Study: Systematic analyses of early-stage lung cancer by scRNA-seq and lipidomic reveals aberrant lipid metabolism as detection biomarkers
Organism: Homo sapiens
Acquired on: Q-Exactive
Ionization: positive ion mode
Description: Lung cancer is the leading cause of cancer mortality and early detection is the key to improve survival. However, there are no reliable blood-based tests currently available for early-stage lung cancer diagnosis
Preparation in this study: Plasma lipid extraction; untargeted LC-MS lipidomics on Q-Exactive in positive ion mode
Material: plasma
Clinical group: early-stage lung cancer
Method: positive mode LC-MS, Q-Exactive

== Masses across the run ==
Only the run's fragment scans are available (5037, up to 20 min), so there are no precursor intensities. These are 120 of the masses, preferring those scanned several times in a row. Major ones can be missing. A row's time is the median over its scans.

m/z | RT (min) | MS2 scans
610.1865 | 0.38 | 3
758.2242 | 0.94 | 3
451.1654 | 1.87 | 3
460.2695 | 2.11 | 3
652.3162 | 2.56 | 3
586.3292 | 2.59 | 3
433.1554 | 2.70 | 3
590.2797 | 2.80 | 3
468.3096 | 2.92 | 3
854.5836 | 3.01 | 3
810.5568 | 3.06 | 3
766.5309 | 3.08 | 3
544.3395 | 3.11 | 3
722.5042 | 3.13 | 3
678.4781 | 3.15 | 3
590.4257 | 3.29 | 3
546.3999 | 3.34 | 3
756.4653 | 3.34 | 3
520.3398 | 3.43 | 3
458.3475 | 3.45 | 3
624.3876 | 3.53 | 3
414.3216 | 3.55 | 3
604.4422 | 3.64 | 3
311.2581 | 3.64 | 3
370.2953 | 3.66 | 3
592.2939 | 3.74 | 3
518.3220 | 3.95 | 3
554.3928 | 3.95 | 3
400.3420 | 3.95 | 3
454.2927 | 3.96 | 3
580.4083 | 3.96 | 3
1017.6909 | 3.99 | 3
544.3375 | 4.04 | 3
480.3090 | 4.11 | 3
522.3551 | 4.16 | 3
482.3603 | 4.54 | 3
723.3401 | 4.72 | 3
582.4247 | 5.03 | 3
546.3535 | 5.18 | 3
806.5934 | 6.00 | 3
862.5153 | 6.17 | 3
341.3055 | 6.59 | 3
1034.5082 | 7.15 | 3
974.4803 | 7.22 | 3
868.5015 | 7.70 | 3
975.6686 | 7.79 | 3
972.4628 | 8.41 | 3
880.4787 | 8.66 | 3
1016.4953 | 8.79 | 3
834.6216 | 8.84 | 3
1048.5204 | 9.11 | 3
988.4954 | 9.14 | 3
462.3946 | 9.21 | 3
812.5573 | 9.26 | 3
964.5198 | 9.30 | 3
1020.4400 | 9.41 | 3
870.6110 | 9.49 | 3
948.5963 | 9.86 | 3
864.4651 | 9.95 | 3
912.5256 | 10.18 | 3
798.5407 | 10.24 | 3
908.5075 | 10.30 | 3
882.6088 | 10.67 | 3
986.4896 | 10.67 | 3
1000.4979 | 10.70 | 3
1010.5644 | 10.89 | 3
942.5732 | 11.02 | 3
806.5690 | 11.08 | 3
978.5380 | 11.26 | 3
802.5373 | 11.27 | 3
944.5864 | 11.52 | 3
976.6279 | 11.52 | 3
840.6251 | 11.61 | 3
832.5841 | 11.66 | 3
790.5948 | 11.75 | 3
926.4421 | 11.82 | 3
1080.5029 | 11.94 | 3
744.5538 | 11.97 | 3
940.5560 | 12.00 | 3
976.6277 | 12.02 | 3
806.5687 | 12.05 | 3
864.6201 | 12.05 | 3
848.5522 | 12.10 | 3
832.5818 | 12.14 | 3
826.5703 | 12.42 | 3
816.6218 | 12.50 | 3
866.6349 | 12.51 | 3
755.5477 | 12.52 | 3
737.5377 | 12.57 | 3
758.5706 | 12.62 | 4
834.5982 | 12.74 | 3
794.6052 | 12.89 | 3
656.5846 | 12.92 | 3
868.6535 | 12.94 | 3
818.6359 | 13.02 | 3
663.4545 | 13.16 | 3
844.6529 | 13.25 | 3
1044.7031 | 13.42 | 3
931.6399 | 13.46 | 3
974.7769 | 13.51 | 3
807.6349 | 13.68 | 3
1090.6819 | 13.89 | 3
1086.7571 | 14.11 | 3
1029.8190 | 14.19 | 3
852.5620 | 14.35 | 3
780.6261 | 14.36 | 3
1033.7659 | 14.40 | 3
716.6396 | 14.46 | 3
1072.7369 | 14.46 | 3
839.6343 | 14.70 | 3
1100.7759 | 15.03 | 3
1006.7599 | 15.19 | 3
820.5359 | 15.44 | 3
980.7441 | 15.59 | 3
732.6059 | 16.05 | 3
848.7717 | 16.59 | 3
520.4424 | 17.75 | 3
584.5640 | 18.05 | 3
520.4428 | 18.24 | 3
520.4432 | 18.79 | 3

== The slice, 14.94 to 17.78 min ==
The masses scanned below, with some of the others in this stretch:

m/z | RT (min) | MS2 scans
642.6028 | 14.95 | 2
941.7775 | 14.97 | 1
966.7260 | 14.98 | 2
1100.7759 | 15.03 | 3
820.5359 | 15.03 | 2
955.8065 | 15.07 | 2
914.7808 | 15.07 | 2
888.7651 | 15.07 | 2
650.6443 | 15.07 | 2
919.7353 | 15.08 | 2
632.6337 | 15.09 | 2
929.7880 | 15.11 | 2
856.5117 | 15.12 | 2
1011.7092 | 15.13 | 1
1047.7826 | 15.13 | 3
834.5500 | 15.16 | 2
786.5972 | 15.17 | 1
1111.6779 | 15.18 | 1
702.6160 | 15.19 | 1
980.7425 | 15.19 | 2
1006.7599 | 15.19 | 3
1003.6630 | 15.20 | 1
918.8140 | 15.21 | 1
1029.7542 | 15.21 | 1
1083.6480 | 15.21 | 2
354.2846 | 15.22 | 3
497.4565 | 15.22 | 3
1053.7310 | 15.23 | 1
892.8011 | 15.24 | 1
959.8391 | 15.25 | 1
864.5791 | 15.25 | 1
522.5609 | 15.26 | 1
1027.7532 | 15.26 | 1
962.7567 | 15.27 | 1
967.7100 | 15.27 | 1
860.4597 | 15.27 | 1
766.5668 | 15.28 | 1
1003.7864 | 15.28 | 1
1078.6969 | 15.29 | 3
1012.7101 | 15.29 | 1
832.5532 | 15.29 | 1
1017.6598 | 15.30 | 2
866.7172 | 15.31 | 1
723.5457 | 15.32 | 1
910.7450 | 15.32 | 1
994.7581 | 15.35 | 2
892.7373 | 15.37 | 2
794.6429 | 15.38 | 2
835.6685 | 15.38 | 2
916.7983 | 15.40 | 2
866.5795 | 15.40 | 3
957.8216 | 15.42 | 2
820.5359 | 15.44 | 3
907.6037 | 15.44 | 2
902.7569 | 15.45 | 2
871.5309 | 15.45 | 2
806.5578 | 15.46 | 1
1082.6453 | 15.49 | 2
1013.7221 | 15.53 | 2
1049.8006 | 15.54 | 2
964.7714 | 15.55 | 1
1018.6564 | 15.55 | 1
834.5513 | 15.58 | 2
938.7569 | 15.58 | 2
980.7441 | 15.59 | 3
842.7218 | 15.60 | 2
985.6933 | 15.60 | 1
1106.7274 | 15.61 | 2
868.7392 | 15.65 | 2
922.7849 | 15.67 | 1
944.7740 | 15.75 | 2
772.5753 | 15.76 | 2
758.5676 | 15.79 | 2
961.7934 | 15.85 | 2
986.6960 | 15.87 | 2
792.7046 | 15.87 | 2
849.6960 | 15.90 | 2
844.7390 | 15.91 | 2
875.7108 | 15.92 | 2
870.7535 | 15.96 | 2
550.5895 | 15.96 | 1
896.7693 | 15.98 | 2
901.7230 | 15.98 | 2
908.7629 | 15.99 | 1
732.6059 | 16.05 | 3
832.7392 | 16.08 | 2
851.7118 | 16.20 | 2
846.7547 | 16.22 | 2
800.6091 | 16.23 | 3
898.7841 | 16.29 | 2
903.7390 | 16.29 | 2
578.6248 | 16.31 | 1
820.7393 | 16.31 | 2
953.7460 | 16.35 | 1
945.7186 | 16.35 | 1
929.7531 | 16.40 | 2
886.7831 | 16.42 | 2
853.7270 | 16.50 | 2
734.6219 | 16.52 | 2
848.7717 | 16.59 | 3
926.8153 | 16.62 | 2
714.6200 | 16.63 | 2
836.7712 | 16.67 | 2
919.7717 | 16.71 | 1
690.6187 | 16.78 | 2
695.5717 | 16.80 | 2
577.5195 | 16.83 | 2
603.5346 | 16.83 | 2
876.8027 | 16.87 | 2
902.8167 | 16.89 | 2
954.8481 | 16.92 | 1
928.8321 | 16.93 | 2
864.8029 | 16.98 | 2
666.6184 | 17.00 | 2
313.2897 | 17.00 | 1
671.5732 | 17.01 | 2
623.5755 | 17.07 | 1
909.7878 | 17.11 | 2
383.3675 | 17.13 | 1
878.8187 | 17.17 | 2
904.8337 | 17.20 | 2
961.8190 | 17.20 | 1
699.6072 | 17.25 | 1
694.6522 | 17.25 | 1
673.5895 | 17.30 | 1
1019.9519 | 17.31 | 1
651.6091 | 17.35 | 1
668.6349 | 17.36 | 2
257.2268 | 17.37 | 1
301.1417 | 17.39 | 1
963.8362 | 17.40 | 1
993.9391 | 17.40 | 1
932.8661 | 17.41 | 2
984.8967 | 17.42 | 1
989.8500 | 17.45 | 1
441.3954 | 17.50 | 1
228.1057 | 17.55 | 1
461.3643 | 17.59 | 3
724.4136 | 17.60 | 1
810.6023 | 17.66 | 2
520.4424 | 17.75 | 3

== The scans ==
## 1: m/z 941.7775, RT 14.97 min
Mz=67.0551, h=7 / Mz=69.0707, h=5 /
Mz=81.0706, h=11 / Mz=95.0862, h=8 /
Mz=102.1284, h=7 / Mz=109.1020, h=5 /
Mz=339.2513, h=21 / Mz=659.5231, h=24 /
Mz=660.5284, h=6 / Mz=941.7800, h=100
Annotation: Tentative composition C57H106NaO8+.
Peak formulas, by exact mass: 941.7800 = precursor; 659.5231 = C39H72NaO6+; 339.2513 = C18H36NaO4+; 109.1020 = C8H13+; 95.0862 = C7H11+; 81.0706 = C6H9+; 69.0707 = C5H9+; 67.0551 = C5H7+

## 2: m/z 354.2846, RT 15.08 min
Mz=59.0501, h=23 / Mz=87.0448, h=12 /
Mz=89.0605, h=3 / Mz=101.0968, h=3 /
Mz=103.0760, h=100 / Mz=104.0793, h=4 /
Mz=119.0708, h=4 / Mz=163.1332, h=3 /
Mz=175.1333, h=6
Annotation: Likely formula C17H36O6 ([M+NH4]+, ion C17H40NO6+). Estimated probability 0.95.
Candidates for C17H36O6 [M+NH4]+, with the chance of each: 0.42 CCCCOCCOCCOCOCCOCCOCCCC; 0.58 not listed
Peak formulas, by exact mass: 175.1333 = C9H19O3+; 103.0760 = C5H11O2+; 87.0448 = C4H7O2+; 59.0501 = C3H7O+

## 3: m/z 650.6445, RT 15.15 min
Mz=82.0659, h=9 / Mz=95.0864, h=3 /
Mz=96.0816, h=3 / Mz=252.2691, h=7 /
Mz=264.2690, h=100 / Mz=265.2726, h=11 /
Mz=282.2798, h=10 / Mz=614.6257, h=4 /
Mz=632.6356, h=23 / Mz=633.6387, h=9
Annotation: Fragments are those of a ceramide. Mass fits Cer 18:1;O2/24:0, C42H83NO3, as [M+H]+. Double-bond positions are not determined.
Peak formulas, by exact mass: 632.6356 = C42H82NO2+ (loss of H2O); 282.2798 = C18H36NO+; 264.2690 = C18H34N+; 252.2691 = C17H34N+; 82.0659 = C5H8N+

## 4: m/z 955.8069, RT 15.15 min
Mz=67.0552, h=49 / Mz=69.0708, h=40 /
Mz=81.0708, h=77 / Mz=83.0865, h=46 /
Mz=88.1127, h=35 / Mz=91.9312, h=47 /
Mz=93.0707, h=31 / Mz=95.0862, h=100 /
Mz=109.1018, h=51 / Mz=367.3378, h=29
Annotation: Ion formula C59H107N2O7+; adduct and structure open. This ion alone may not settle the call. Estimated probability 0.90.
Peak formulas, by exact mass: 367.3378 = C27H43+; 109.1018 = C8H13+; 95.0862 = C7H11+; 93.0707 = C7H9+; 88.1127 = C5H14N+; 83.0865 = C6H11+; 81.0708 = C6H9+; 69.0708 = C5H9+; 67.0552 = C5H7+

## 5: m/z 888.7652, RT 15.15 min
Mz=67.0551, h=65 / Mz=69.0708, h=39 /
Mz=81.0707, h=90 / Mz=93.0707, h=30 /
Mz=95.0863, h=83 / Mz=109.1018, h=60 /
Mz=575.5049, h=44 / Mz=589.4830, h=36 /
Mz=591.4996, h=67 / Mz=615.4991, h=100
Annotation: Ion formula C55H102NO7+; adduct and structure open. Estimated probability 0.92.
Peak formulas, by exact mass: 615.4991 = C39H67O5+; 591.4996 = C37H67O5+; 589.4830 = C37H65O5+; 575.5049 = C37H67O4+; 109.1018 = C8H13+; 95.0863 = C7H11+; 93.0707 = C7H9+; 81.0707 = C6H9+; 69.0708 = C5H9+; 67.0551 = C5H7+

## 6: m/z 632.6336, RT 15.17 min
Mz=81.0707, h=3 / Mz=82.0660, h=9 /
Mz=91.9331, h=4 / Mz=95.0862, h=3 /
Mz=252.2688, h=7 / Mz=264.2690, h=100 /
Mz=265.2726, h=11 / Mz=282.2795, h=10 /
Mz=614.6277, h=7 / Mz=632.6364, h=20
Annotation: Comes out with scan 3, and the two masses fit one molecule, C42H83NO3, as [M+H]+ there and [M+H-H2O]+ here. The ion is then C42H82NO2+.
Peak formulas, by exact mass: 632.6364 = precursor; 614.6277 = C42H80NO+ (loss of H2O); 282.2795 = C18H36NO+; 264.2690 = C18H34N+; 252.2688 = C17H34N+; 82.0660 = C5H8N+

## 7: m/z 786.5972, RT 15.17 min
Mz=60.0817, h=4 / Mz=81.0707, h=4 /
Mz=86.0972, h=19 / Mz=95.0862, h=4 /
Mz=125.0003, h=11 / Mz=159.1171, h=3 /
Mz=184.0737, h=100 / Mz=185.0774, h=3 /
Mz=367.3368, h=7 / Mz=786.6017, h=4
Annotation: Fragments are those of a phosphatidylcholine. Mass fits PC 36:2, C44H84NO8P, as [M+H]+.
Peak formulas, by exact mass: 786.6017 = precursor; 367.3368 = C27H43+; 125.0003 = C2H6O4P+; 86.0972 = C5H12N+

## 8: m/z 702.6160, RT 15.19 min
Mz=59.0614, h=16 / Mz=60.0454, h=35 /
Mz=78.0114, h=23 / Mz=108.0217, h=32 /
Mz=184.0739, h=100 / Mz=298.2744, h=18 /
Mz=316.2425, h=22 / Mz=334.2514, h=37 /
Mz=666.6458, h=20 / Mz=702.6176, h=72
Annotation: Precursor loses HCl to 666.6458. Fragments with one fitting formula: 60.0454 C2H6NO+, 59.0614 C2H7N2+.

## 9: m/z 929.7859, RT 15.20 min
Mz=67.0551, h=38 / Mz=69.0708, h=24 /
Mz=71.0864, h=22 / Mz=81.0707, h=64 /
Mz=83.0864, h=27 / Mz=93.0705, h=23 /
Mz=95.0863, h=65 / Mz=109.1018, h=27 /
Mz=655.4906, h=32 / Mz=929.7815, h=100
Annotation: Fragments with one fitting formula: 109.1018 C8H13+, 95.0863 C7H11+, 93.0705 C7H9+, 83.0864 C6H11+, 81.0707 C6H9+, 71.0864 C5H11+, 69.0708 C5H9+, 67.0551 C5H7+.

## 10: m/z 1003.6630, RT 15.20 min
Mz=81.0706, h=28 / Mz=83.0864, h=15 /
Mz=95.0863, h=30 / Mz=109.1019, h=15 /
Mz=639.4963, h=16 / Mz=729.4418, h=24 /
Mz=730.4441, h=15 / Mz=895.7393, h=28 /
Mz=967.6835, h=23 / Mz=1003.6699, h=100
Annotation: Fragments with one fitting formula: 109.1019 C8H13+, 95.0863 C7H11+, 83.0864 C6H11+, 81.0706 C6H9+.

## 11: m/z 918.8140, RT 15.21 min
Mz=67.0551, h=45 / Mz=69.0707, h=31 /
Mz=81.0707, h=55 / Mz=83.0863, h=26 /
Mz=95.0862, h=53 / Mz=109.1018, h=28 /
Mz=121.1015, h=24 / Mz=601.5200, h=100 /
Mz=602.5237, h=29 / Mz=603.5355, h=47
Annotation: Tentative composition C57H108NO7+.
Peak formulas, by exact mass: 603.5355 = C39H71O4+; 601.5200 = C39H69O4+; 121.1015 = C9H13+; 109.1018 = C8H13+; 95.0862 = C7H11+; 83.0863 = C6H11+; 81.0707 = C6H9+; 69.0707 = C5H9+; 67.0551 = C5H7+

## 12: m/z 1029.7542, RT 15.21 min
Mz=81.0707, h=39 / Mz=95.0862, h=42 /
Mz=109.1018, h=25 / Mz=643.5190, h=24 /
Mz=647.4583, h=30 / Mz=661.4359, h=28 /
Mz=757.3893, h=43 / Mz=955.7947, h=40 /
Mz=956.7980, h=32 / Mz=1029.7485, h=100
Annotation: Fragments with one fitting formula: 109.1018 C8H13+, 95.0862 C7H11+, 81.0707 C6H9+.

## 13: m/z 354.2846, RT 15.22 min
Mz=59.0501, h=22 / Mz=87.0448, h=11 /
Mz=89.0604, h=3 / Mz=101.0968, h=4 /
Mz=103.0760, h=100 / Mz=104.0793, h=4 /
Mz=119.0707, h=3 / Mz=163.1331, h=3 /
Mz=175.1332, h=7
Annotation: Likely formula C17H36O6 ([M+NH4]+, ion C17H40NO6+). Estimated probability 0.95.
Candidates for C17H36O6 [M+NH4]+, with the chance of each: 0.42 CCCCOCCOCCOCOCCOCCOCCCC; 0.58 not listed
Peak formulas, by exact mass: 175.1332 = C9H19O3+; 103.0760 = C5H11O2+; 87.0448 = C4H7O2+; 59.0501 = C3H7O+

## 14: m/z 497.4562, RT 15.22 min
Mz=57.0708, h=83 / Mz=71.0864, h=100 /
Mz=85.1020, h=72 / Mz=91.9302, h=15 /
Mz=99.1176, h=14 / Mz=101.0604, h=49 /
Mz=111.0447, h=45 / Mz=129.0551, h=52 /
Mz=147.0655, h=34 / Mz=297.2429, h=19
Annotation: Ion formula C31H61O4+; adduct and structure open. Estimated probability 0.99.
Peak formulas, by exact mass: 297.2429 = C18H33O3+; 147.0655 = C6H11O4+; 129.0551 = C6H9O3+; 111.0447 = C6H7O2+; 101.0604 = C5H9O2+; 99.1176 = C7H15+; 85.1020 = C6H13+; 71.0864 = C5H11+; 57.0708 = C4H9+

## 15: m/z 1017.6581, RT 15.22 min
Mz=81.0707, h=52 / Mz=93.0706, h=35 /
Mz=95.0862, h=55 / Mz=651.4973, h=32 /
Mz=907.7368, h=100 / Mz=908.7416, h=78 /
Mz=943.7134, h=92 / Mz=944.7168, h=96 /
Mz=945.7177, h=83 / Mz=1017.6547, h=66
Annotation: Fragments with one fitting formula: 95.0862 C7H11+, 93.0706 C7H9+, 81.0707 C6H9+.

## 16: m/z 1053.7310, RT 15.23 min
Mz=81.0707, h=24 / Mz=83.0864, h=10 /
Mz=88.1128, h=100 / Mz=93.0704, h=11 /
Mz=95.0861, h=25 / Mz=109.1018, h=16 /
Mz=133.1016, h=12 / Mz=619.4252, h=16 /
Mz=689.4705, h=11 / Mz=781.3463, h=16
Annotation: Fragments with one fitting formula: 133.1016 C10H13+, 109.1018 C8H13+, 95.0861 C7H11+, 93.0704 C7H9+, 88.1128 C5H14N+, 83.0864 C6H11+, 81.0707 C6H9+.

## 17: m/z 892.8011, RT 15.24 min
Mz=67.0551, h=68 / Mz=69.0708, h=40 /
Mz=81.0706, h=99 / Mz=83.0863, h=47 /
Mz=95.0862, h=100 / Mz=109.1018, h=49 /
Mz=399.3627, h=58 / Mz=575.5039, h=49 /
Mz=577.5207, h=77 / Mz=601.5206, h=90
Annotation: Tentative composition C55H106NO7+. Estimated probability 0.56.
Peak formulas, by exact mass: 577.5207 = C37H69O4+; 575.5039 = C37H67O4+; 399.3627 = C28H47O+; 109.1018 = C8H13+; 95.0862 = C7H11+; 83.0863 = C6H11+; 81.0706 = C6H9+; 69.0708 = C5H9+; 67.0551 = C5H7+

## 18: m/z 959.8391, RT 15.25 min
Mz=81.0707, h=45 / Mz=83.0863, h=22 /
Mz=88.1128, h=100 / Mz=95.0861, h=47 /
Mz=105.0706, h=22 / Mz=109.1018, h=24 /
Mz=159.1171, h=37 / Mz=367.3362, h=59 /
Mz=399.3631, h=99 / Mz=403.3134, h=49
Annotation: Tentative composition C59H111N2O7+. This ion alone may not settle the call. Estimated probability 0.75.
Peak formulas, by exact mass: 403.3134 = C28H39N2+; 159.1171 = C12H15+; 109.1018 = C8H13+; 105.0706 = C8H9+; 95.0861 = C7H11+; 88.1128 = C5H14N+; 83.0863 = C6H11+; 81.0707 = C6H9+

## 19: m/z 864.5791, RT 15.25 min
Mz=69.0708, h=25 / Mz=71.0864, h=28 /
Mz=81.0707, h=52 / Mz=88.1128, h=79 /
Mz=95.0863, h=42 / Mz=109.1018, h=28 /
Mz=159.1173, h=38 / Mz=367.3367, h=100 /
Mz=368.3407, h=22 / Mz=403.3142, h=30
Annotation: Fragments with one fitting formula: 159.1173 C12H15+, 109.1018 C8H13+, 95.0863 C7H11+, 88.1128 C5H14N+, 81.0707 C6H9+, 71.0864 C5H11+, 69.0708 C5H9+. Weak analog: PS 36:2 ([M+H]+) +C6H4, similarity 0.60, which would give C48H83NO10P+.

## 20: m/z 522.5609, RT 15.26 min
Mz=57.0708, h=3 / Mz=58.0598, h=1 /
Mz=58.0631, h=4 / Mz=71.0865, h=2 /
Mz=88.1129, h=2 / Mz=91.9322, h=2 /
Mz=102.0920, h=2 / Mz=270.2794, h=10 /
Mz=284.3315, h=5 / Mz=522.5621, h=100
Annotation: Likely formula C35H71NO ([M+H]+, ion C35H72NO+). Estimated probability 0.78.
Candidates for C35H71NO [M+H]+, with the chance of each: 0.18 CCCCCCCCCCCCCCCCCCN(C)C(=O)CCCCCCCCCCCCCCC (in silico); 0.03 N-octadecylheptadecanamide, CCCCCCCCCCCCCCCCCCNC(=O)CCCCCCCCCCCCCCCC; 0.79 not listed
Peak formulas, by exact mass: 522.5621 = precursor; 284.3315 = C19H42N+; 270.2794 = C17H36NO+; 102.0920 = C5H12NO+; 88.1129 = C5H14N+; 71.0865 = C5H11+; 57.0708 = C4H9+

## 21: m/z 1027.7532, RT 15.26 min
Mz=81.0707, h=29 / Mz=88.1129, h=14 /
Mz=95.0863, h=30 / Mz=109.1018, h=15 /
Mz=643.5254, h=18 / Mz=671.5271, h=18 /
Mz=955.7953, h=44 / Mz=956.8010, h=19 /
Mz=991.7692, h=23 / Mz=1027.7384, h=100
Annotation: Fragments with one fitting formula: 109.1018 C8H13+, 95.0863 C7H11+, 88.1129 C5H14N+, 81.0707 C6H9+.

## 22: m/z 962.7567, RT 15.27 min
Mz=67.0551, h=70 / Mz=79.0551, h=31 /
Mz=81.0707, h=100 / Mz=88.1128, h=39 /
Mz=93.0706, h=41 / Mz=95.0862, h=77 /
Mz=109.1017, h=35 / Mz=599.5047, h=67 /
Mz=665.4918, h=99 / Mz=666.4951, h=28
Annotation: Fragments with one fitting formula: 109.1017 C8H13+, 95.0862 C7H11+, 93.0706 C7H9+, 88.1128 C5H14N+, 81.0707 C6H9+, 79.0551 C6H7+, 67.0551 C5H7+.

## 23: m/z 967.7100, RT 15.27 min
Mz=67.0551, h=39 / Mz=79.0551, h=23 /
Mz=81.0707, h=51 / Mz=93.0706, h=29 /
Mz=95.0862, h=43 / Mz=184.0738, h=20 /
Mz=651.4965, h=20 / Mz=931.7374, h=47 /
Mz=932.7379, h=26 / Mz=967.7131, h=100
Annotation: Precursor loses HCl to 931.7374. Fragments with one fitting formula: 95.0862 C7H11+, 93.0706 C7H9+, 81.0707 C6H9+, 79.0551 C6H7+, 67.0551 C5H7+.

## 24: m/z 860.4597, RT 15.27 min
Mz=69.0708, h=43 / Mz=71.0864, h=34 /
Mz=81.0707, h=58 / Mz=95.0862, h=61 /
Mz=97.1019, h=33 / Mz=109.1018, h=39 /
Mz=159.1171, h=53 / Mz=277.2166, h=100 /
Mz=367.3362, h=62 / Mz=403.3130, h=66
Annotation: Fragments with one fitting formula: 159.1171 C12H15+, 109.1018 C8H13+, 97.1019 C7H13+, 95.0862 C7H11+, 81.0707 C6H9+, 71.0864 C5H11+, 69.0708 C5H9+.

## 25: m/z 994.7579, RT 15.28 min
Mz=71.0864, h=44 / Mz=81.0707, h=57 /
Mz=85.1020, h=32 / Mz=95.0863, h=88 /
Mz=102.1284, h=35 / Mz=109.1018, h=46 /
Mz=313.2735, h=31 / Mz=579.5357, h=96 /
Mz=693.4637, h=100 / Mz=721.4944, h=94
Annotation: Fragments with one fitting formula: 109.1018 C8H13+, 102.1284 C6H16N+, 95.0863 C7H11+, 85.1020 C6H13+, 81.0707 C6H9+, 71.0864 C5H11+.

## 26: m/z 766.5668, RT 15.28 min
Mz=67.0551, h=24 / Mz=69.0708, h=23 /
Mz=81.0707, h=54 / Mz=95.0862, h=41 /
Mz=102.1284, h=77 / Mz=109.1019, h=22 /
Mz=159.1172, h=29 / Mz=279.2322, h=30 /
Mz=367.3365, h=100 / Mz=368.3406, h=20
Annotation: Fragments with one fitting formula: 159.1172 C12H15+, 109.1019 C8H13+, 102.1284 C6H16N+, 95.0862 C7H11+, 81.0707 C6H9+, 69.0708 C5H9+, 67.0551 C5H7+.

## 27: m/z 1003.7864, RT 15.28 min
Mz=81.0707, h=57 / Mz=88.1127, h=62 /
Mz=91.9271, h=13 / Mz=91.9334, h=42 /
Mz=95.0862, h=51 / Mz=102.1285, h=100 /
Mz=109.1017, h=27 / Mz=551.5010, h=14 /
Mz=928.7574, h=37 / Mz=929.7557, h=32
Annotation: Precursor loses C2H5NO2 to 928.7574. Fragments with one fitting formula: 109.1017 C8H13+, 102.1285 C6H16N+, 95.0862 C7H11+, 88.1127 C5H14N+, 81.0707 C6H9+.

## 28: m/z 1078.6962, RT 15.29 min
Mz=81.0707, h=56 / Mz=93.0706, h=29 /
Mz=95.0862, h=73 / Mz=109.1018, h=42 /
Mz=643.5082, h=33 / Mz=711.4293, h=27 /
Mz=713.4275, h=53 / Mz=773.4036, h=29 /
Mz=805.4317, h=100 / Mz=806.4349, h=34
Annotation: Fragments with one fitting formula: 109.1018 C8H13+, 95.0862 C7H11+, 93.0706 C7H9+, 81.0707 C6H9+.

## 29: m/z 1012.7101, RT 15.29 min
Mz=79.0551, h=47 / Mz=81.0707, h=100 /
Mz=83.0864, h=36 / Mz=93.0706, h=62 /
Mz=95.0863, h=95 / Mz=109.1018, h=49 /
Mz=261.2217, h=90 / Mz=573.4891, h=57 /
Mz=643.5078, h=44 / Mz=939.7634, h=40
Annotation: Fragments with one fitting formula: 109.1018 C8H13+, 95.0863 C7H11+, 93.0706 C7H9+, 83.0864 C6H11+, 81.0707 C6H9+, 79.0551 C6H7+.

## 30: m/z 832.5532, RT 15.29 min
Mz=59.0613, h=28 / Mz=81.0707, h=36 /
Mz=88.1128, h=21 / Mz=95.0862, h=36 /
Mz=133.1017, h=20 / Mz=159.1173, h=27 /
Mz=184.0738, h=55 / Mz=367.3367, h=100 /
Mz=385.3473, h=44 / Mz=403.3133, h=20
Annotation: Fragments with one fitting formula: 159.1173 C12H15+, 133.1017 C10H13+, 95.0862 C7H11+, 88.1128 C5H14N+, 81.0707 C6H9+, 59.0613 C2H7N2+.

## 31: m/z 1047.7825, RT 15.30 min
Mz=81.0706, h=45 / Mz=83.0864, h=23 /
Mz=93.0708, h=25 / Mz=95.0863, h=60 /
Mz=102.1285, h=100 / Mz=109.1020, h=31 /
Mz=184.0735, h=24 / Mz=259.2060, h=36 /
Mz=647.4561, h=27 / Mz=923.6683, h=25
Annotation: Fragments with one fitting formula: 109.1020 C8H13+, 102.1285 C6H16N+, 95.0863 C7H11+, 93.0708 C7H9+, 83.0864 C6H11+, 81.0706 C6H9+.

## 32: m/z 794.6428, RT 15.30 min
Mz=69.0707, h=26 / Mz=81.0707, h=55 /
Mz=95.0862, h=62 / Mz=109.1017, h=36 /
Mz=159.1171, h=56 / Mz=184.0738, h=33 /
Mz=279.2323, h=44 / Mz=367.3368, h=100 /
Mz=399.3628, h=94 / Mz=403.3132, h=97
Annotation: Fragments with one fitting formula: 109.1017 C8H13+, 95.0862 C7H11+, 81.0707 C6H9+, 69.0707 C5H9+.

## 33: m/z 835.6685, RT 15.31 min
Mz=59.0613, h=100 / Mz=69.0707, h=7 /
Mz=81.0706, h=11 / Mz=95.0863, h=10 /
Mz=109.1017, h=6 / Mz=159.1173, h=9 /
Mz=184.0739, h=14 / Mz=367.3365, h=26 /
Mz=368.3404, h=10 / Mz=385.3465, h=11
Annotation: Probably SM 42:2;O2, C47H93N2O6P, as [M+Na]+. This ion alone may not settle the call. Estimated probability 0.84.
Peak formulas, by exact mass: 159.1173 = C12H15+; 109.1017 = C8H13+; 95.0863 = C7H11+; 81.0706 = C6H9+; 69.0707 = C5H9+; 59.0613 = C2H7N2+

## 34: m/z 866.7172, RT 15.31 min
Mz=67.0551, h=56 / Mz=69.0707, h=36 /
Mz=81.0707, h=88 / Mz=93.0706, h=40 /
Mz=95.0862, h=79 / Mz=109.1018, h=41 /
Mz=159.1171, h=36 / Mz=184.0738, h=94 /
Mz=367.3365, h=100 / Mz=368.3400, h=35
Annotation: Fragments with one fitting formula: 109.1018 C8H13+, 95.0862 C7H11+, 93.0706 C7H9+, 81.0707 C6H9+, 69.0707 C5H9+, 67.0551 C5H7+.

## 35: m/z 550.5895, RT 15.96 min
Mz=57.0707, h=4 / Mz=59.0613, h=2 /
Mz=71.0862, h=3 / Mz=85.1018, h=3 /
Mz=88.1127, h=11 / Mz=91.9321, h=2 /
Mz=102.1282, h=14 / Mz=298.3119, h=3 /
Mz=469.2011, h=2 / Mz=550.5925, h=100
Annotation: Tentative composition C37H76NO+. The call may need more than this one scan. Estimated probability 0.63.
Peak formulas, by exact mass: 550.5925 = precursor; 298.3119 = C19H40NO+; 102.1282 = C6H16N+; 88.1127 = C5H14N+; 85.1018 = C6H13+; 71.0862 = C5H11+; 57.0707 = C4H9+

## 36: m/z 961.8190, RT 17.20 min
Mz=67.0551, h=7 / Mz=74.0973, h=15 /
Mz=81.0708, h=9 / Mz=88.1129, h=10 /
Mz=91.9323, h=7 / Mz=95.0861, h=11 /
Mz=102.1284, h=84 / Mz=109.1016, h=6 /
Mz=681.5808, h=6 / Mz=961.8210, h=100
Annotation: Ion formula C61H110NaO6+; adduct and structure open.

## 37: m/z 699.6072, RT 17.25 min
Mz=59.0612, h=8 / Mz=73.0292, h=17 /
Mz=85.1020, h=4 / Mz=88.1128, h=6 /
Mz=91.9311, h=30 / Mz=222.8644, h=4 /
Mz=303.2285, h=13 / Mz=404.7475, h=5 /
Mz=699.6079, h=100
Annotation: Ion formula C47H80NaO2+; adduct and structure open. This scan alone may not settle the call.

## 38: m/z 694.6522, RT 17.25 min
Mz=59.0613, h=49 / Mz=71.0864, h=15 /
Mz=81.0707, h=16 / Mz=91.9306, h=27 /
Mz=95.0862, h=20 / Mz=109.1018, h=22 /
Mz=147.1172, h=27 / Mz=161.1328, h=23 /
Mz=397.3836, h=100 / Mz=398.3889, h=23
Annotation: Likely formula C47H80O2 ([M+NH4]+, ion C47H84NO2+). Estimated probability 0.98.
Candidates for C47H80O2 [M+NH4]+, with the chance of each: 0.12 CCCCCCCCC=CCC=CCCCCC(=O)OC1CCC2(C)C(=CCC3C2CCC2(C)C(C(C)CCC(CC)C(C)C)CCC32)C1 (in silico); 0.05 CCCCCCCCCC=CC=CCCCCCC(=O)OC1CCC2(C)C(=CCC3C2CCC2(C)C(C(C)CCC(C)C(C)C)CCC32)C1; 0.83 not listed
Peak formulas, by exact mass: 397.3836 = C29H49+; 161.1328 = C12H17+; 147.1172 = C11H15+; 109.1018 = C8H13+; 95.0862 = C7H11+; 81.0707 = C6H9+; 71.0864 = C5H11+

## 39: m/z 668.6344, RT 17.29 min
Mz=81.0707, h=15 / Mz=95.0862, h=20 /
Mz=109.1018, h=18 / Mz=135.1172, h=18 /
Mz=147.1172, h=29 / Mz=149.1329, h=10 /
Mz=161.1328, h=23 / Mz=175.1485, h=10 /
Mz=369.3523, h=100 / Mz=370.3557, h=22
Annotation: Fragments are those of a cholesteryl ester. Mass fits CE 18:1, C45H78O2, as [M+NH4]+.
Peak formulas, by exact mass: 369.3523 = C27H45+; 175.1485 = C13H19+; 161.1328 = C12H17+; 149.1329 = C11H17+; 147.1172 = C11H15+; 135.1172 = C10H15+; 109.1018 = C8H13+; 95.0862 = C7H11+; 81.0707 = C6H9+

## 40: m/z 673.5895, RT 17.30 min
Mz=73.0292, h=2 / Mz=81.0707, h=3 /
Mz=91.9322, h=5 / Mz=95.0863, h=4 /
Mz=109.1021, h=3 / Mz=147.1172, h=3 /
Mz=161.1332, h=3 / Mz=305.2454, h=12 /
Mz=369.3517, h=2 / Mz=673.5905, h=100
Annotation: Comes out with scan 39, and the two masses fit one molecule, C45H78O2, as [M+NH4]+ there and [M+Na]+ here. That would make the ion C45H78NaO2+.
Peak formulas, by exact mass: 673.5905 = precursor; 305.2454 = C18H34NaO2+; 161.1332 = C12H17+; 147.1172 = C11H15+; 109.1021 = C8H13+; 95.0863 = C7H11+; 81.0707 = C6H9+; 73.0292 = C3H5O2+

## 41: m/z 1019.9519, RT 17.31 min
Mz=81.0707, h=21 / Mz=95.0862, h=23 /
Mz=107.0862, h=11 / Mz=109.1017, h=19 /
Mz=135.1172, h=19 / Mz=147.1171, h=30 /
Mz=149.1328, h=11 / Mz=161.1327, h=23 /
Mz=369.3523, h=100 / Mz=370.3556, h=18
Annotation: Tentatively CC(C)CCCC(C)C1CCC2C3CC=C4CC(CCCCCCCCC=CCCCCCCCC(=O)OC5CCC6(C)C(=CCC7C6CCC6(C)C(C(C)CCCC(C)C)CCC76)C5)CCC4(C)C3CCC12C or a related isomer (C72H122O2, [M+H]+). This scan alone may not settle the call. Estimated probability 0.60.
Peak formulas, by exact mass: 369.3523 = C27H45+; 161.1327 = C12H17+; 149.1328 = C11H17+; 147.1171 = C11H15+; 135.1172 = C10H15+; 109.1017 = C8H13+; 107.0862 = C8H11+; 95.0862 = C7H11+; 81.0707 = C6H9+

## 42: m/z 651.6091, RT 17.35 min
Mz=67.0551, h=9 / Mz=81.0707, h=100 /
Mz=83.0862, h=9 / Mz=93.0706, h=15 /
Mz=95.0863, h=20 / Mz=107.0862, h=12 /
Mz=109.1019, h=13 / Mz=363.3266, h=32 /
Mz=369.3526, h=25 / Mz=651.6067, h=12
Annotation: Comes out with scan 39, and the two masses fit one molecule, C45H78O2, as [M+NH4]+ there and [M+H]+ here. A weak lead: CE 18:1, C45H78O2, [M+H]+. Estimated probability 0.58.
Peak formulas, by exact mass: 651.6067 = precursor; 369.3526 = C27H45+; 363.3266 = C24H43O2+; 109.1019 = C8H13+; 107.0862 = C8H11+; 95.0863 = C7H11+; 93.0706 = C7H9+; 83.0862 = C6H11+; 81.0707 = C6H9+; 67.0551 = C5H7+

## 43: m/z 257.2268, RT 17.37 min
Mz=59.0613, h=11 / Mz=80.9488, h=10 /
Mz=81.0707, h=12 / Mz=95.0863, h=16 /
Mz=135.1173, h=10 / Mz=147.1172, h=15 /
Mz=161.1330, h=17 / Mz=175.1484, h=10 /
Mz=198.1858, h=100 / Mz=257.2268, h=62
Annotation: Ion formula C19H29+; adduct and structure open.

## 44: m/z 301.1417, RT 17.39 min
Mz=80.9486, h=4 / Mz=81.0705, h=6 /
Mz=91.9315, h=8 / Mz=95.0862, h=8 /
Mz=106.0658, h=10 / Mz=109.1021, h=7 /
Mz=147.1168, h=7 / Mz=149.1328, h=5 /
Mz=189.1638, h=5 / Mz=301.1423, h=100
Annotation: Tentative composition C13H21N2O6+. The call may need more than this one scan. Estimated probability 0.61.
Peak formulas, by exact mass: 301.1423 = precursor; 149.1328 = C11H17+ (loss of C2H4N2O6); 147.1168 = C11H15+ (loss of C2H6N2O6); 109.1021 = C8H13+ (loss of C5H8N2O6); 106.0658 = C7H8N+ (loss of C6H13NO6); 95.0862 = C7H11+; 81.0705 = C6H9+

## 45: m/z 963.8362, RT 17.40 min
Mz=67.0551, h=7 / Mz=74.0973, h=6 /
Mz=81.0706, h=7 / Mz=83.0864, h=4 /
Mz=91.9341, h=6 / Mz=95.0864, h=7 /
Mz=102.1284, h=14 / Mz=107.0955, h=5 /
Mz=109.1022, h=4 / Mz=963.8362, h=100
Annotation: Tentative composition C61H112NaO6+. Estimated probability 0.77. Likely class: Glycerolipids.
Peak formulas, by exact mass: 963.8362 = precursor; 109.1022 = C8H13+; 95.0864 = C7H11+; 83.0864 = C6H11+; 81.0706 = C6H9+; 67.0551 = C5H7+

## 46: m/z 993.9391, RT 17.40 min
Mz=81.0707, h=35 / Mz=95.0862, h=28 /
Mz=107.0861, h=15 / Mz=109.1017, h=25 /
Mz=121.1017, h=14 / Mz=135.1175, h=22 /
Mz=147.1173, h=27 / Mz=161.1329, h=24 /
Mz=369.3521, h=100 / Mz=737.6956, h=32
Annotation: Fragments with one fitting formula: 161.1329 C12H17+, 147.1173 C11H15+, 135.1175 C10H15+, 121.1017 C9H13+, 109.1017 C8H13+, 107.0861 C8H11+, 95.0862 C7H11+, 81.0707 C6H9+.

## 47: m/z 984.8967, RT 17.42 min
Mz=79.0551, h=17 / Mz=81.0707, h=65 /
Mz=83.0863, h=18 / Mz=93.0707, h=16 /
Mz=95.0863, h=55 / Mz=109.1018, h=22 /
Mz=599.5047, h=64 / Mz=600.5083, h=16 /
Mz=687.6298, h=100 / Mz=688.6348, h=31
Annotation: Level 3: TG 60:4 | C63H114O6 | [M+NH4]+.
Peak formulas, by exact mass: 687.6298 = C45H83O4+; 599.5047 = C39H67O4+; 109.1018 = C8H13+; 95.0863 = C7H11+; 93.0707 = C7H9+; 83.0863 = C6H11+; 81.0707 = C6H9+; 79.0551 = C6H7+

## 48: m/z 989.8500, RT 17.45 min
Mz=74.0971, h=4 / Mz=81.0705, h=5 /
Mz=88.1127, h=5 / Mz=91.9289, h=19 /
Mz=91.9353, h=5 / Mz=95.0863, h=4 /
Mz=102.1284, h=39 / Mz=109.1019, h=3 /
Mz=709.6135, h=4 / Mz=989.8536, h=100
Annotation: Comes out with scan 47, and together they fit one molecule, C63H114O6, as [M+NH4]+ there and [M+Na]+ here. That would make the ion C63H114NaO6+.

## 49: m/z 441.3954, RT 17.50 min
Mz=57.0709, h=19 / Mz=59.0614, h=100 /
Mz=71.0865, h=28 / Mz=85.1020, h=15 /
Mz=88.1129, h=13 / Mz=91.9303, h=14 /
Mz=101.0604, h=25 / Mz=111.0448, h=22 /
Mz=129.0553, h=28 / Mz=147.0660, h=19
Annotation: Likely formula C27H52O4 ([M+H]+, ion C27H53O4+). Estimated probability 0.90. Likely class: Fatty Acyls.
Candidates for C27H52O4 [M+H]+, with the chance of each: 0.14 CCCCCCCCCCCCCOC(=O)CCCCC(=O)OCCCCCCCC (in silico); 0.86 not listed
Peak formulas, by exact mass: 147.0660 = C6H11O4+; 129.0553 = C6H9O3+; 111.0448 = C6H7O2+; 101.0604 = C5H9O2+; 85.1020 = C6H13+; 71.0865 = C5H11+; 57.0709 = C4H9+

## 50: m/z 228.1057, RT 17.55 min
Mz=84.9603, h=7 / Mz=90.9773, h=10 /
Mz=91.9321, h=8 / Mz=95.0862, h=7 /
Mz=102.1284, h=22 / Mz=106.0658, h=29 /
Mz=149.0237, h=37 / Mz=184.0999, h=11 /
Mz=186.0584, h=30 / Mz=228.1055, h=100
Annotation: Fragments with one fitting formula: 106.0658 C7H8N+, 102.1284 C6H16N+, 95.0862 C7H11+.

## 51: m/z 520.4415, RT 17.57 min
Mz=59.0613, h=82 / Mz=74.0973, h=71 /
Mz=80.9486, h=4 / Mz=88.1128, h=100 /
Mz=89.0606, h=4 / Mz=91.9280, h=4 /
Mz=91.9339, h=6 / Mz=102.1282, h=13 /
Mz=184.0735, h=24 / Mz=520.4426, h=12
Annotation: Fragments with one fitting formula: 102.1282 C6H16N+, 88.1128 C5H14N+, 74.0973 C4H12N+, 59.0613 C2H7N2+.

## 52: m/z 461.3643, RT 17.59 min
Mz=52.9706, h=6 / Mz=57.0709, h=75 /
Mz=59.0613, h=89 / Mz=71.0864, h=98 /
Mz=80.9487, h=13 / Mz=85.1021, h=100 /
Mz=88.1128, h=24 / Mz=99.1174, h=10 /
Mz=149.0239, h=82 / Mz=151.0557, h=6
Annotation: Tentatively CC(C)CCCCCCCCOC(=O)c1ccccc1C(=O)OCCCCCCCC(C)C or a related isomer (C29H48O4, [M+H]+). Estimated probability 0.51.
Candidates for C29H48O4 [M+H]+, with the chance of each: 0.08 CC(C)CCCCCCCCOC(=O)c1ccccc1C(=O)OCCCCCCCC(C)C; 0.08 1-O-decyl 2-O-undecyl benzene-1,2-dicarboxylate, CCCCCCCCCCCOC(=O)c1ccccc1C(=O)OCCCCCCCCCC; 0.05 CC(C)CCCCCCCCCCOC(=O)c1ccccc1C(=O)OCCCCCC(C)C; 0.04 1-O-decyl 2-O-(9-methyldecyl) benzene-1,2-dicarboxylate, CCCCCCCCCCOC(=O)c1ccccc1C(=O)OCCCCCCCCC(C)C; 0.03 2-O-(8-methylnonyl) 1-O-undecyl benzene-1,2-dicarboxylate, CCCCCCCCCCCOC(=O)c1ccccc1C(=O)OCCCCCCCC(C)C; 0.72 not listed
Peak formulas, by exact mass: 151.0557 = C12H7+; 149.0239 = C8H5O3+; 99.1174 = C7H15+; 85.1021 = C6H13+; 71.0864 = C5H11+; 57.0709 = C4H9+

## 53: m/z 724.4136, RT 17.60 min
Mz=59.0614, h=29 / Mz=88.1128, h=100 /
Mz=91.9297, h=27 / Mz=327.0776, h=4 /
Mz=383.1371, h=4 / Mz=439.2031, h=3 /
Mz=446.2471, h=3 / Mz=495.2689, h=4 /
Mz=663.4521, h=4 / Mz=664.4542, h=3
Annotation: Fragments with one fitting formula: 88.1128 C5H14N+, 59.0614 C2H7N2+.

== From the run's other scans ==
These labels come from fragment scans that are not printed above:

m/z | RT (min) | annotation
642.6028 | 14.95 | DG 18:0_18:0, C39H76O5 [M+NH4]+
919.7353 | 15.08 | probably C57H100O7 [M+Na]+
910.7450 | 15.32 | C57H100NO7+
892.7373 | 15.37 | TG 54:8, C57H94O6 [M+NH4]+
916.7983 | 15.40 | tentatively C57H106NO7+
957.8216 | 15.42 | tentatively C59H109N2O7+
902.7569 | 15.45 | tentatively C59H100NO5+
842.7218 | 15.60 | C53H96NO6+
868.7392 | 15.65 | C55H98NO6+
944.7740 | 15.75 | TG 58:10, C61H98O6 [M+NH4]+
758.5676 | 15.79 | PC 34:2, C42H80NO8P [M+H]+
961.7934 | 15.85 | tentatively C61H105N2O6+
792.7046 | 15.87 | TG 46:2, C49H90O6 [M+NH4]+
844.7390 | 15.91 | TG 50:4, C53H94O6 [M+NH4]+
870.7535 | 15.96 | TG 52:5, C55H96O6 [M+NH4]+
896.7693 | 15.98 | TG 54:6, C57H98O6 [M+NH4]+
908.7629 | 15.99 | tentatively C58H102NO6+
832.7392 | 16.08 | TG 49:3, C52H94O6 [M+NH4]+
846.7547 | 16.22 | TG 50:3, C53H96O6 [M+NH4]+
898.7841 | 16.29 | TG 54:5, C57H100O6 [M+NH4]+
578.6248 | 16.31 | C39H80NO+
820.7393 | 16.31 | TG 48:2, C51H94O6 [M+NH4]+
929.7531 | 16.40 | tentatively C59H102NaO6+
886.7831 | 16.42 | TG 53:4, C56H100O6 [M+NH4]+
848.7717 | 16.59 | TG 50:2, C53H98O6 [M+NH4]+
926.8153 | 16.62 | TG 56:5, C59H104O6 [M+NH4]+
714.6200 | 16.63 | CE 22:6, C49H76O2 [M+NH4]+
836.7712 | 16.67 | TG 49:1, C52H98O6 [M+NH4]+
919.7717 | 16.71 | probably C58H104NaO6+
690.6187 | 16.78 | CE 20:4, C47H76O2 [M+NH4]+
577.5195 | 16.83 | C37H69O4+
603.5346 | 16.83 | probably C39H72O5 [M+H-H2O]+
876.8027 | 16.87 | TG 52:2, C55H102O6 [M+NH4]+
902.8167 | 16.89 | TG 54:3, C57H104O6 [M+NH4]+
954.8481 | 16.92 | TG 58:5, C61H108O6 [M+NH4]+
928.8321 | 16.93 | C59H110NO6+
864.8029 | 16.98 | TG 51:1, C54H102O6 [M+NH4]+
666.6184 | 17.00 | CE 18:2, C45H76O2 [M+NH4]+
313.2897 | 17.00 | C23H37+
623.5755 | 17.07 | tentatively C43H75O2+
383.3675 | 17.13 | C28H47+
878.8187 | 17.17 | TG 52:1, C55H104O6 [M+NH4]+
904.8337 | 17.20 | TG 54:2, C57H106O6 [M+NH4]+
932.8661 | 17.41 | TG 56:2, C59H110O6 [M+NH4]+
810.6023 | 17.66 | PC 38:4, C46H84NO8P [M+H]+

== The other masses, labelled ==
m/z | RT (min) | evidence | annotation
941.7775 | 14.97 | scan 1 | tentatively C57H106NaO8+
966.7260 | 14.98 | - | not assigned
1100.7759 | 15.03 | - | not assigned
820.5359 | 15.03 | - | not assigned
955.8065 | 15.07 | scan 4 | probably C59H107N2O7+
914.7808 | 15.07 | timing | probably [M+NH4]+ of the molecule that gives 919.7353 (C57H100O7)
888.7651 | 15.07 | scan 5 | C55H102NO7+
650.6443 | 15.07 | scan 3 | Cer 18:1;O2/24:0, C42H83NO3 [M+H]+
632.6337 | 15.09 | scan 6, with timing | probably [M+H-H2O]+ of the molecule that gives 650.6443 (Cer 18:1;O2/24:0)
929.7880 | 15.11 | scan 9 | not assigned
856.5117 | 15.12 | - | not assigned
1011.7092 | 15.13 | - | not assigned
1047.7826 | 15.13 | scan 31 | not assigned
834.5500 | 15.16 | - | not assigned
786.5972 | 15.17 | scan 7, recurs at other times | PC 36:2, C44H84NO8P [M+H]+ (perhaps background, or a peak's tail)
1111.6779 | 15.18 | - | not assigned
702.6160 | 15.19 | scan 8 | not assigned
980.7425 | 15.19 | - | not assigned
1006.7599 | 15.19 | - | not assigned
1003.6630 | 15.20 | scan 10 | not assigned
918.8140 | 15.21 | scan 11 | tentatively C57H108NO7+
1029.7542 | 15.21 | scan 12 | not assigned
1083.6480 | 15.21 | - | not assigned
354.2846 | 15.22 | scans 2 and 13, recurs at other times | probably C17H36O6 [M+NH4]+ (perhaps background, or a peak's tail)
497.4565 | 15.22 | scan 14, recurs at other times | C31H61O4+ (perhaps background, or a peak's tail)
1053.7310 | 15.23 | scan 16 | not assigned
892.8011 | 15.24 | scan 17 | tentatively C55H106NO7+
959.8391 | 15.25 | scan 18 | tentatively C59H111N2O7+
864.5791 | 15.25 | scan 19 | not assigned
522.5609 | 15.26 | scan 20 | probably C35H71NO [M+H]+
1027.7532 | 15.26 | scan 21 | not assigned
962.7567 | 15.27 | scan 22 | not assigned
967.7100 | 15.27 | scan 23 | not assigned
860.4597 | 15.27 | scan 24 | not assigned
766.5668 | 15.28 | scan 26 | not assigned
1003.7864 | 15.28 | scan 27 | not assigned
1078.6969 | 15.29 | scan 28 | not assigned
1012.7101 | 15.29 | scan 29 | not assigned
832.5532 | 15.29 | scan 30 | not assigned
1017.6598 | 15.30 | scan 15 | not assigned
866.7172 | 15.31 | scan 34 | not assigned
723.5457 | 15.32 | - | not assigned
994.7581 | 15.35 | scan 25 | not assigned
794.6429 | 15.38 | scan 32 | not assigned
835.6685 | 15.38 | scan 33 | likely SM 42:2;O2, C47H93N2O6P [M+Na]+
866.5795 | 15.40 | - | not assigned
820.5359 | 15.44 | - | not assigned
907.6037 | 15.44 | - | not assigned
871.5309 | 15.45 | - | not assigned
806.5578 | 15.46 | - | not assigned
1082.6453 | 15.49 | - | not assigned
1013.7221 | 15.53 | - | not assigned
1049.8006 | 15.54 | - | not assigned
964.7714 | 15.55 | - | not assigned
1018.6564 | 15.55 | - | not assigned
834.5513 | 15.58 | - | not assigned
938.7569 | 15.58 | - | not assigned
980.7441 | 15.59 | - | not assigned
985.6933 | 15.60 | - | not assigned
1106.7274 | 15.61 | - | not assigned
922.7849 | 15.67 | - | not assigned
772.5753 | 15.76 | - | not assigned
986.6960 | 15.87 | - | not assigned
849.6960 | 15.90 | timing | probably [M+Na]+ of the molecule that gives 844.7390 (TG 50:4)
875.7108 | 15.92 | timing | probably [M+Na]+ of the molecule that gives 870.7535 (TG 52:5)
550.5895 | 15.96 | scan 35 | tentatively C37H76NO+
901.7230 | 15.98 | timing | probably [M+Na]+ of the molecule that gives 896.7693 (TG 54:6)
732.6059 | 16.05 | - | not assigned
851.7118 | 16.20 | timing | probably [M+Na]+ of the molecule that gives 846.7547 (TG 50:3)
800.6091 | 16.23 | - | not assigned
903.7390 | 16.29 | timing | probably [M+Na]+ of the molecule that gives 898.7841 (TG 54:5)
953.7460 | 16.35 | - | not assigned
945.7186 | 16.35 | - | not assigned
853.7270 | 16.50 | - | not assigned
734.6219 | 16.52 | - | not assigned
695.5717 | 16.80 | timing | probably [M+Na]+ of the molecule that gives 690.6187 (CE 20:4)
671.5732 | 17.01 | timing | probably [M+Na]+ of the molecule that gives 666.6184 (CE 18:2)
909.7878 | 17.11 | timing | probably [M+Na]+ of the molecule that gives 904.8337 (TG 54:2)
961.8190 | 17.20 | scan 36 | probably C61H110NaO6+
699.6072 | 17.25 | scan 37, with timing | probably [M+Na]+ of the molecule that gives 694.6522 (C47H80O2)
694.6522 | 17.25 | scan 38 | probably C47H80O2 [M+NH4]+
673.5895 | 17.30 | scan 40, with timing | probably [M+Na]+ of the molecule that gives 668.6349 (CE 18:1)
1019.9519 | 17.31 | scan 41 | tentatively CC(C)CCCC(C)C1CCC2C3CC=C4CC(CCCCCCCCC=CCCCCCCCC(=O)OC5CCC6(C)C(=CCC7C6CCC6(C)C(C(C)CCCC(C)C)CCC76)C5)CCC4(C)C3CCC12C or an isomer, C72H122O2 [M+H]+
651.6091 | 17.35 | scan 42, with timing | probably [M+H]+ of the molecule that gives 668.6349 (CE 18:1)
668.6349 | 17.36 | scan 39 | CE 18:1, C45H78O2 [M+NH4]+
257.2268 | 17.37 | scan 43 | probably C19H29+
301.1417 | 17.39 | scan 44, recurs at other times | tentatively C13H21N2O6+ (perhaps background, or a peak's tail)
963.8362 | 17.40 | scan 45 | tentatively C61H112NaO6+
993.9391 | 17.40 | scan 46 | not assigned
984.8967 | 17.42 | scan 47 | TG 60:4, C63H114O6 [M+NH4]+
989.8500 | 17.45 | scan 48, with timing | probably [M+Na]+ of the molecule that gives 984.8967 (TG 60:4)
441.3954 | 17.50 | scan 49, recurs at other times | probably C27H52O4 [M+H]+ (perhaps background, or a peak's tail)
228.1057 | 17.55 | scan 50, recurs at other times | not assigned (perhaps background, or a peak's tail)
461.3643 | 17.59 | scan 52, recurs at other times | tentatively CC(C)CCCCCCCCOC(=O)c1ccccc1C(=O)OCCCCCCCC(C)C or an isomer, C29H48O4 [M+H]+, usually a lab contaminant (perhaps background, or a peak's tail)
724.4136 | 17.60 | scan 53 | not assigned
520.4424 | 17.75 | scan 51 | not assigned

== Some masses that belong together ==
- At 15.07 min, 2 masses probably come from one molecule, Cer 18:1;O2/24:0 (C42H83NO3): 650.6443 [M+H]+ and 632.6337 [M+H-H2O]+.
- At 15.08 min, 2 masses probably come from one molecule, C57H100O7: 919.7353 [M+Na]+ and 914.7808 [M+NH4]+.
- At 15.91 min, 2 masses probably come from one molecule, TG 50:4 (C53H94O6): 844.7390 [M+NH4]+ and 849.6960 [M+Na]+.
- At 15.96 min, 2 masses probably come from one molecule, TG 52:5 (C55H96O6): 870.7535 [M+NH4]+ and 875.7108 [M+Na]+.
- At 15.98 min, 2 masses probably come from one molecule, TG 54:6 (C57H98O6): 896.7693 [M+NH4]+ and 901.7230 [M+Na]+.
- At 16.22 min, 2 masses probably come from one molecule, TG 50:3 (C53H96O6): 846.7547 [M+NH4]+ and 851.7118 [M+Na]+.
- At 16.29 min, 2 masses probably come from one molecule, TG 54:5 (C57H100O6): 898.7841 [M+NH4]+ and 903.7390 [M+Na]+.
- At 16.78 min, 2 masses probably come from one molecule, CE 20:4 (C47H76O2): 690.6187 [M+NH4]+ and 695.5717 [M+Na]+.
- At 17.00 min, 2 masses probably come from one molecule, CE 18:2 (C45H76O2): 666.6184 [M+NH4]+ and 671.5732 [M+Na]+.
- At 17.20 min, 2 masses probably come from one molecule, TG 54:2 (C57H106O6): 904.8337 [M+NH4]+ and 909.7878 [M+Na]+.
- At 17.25 min, 2 masses probably come from one molecule, C47H80O2: 694.6522 [M+NH4]+ and 699.6072 [M+Na]+.
- At 17.36 min, 3 masses probably come from one molecule, CE 18:1 (C45H78O2): 668.6349 [M+NH4]+, 651.6091 [M+H]+ and 673.5895 [M+Na]+.
- At 17.42 min, 2 masses probably come from one molecule, TG 60:4 (C63H114O6): 984.8967 [M+NH4]+ and 989.8500 [M+Na]+.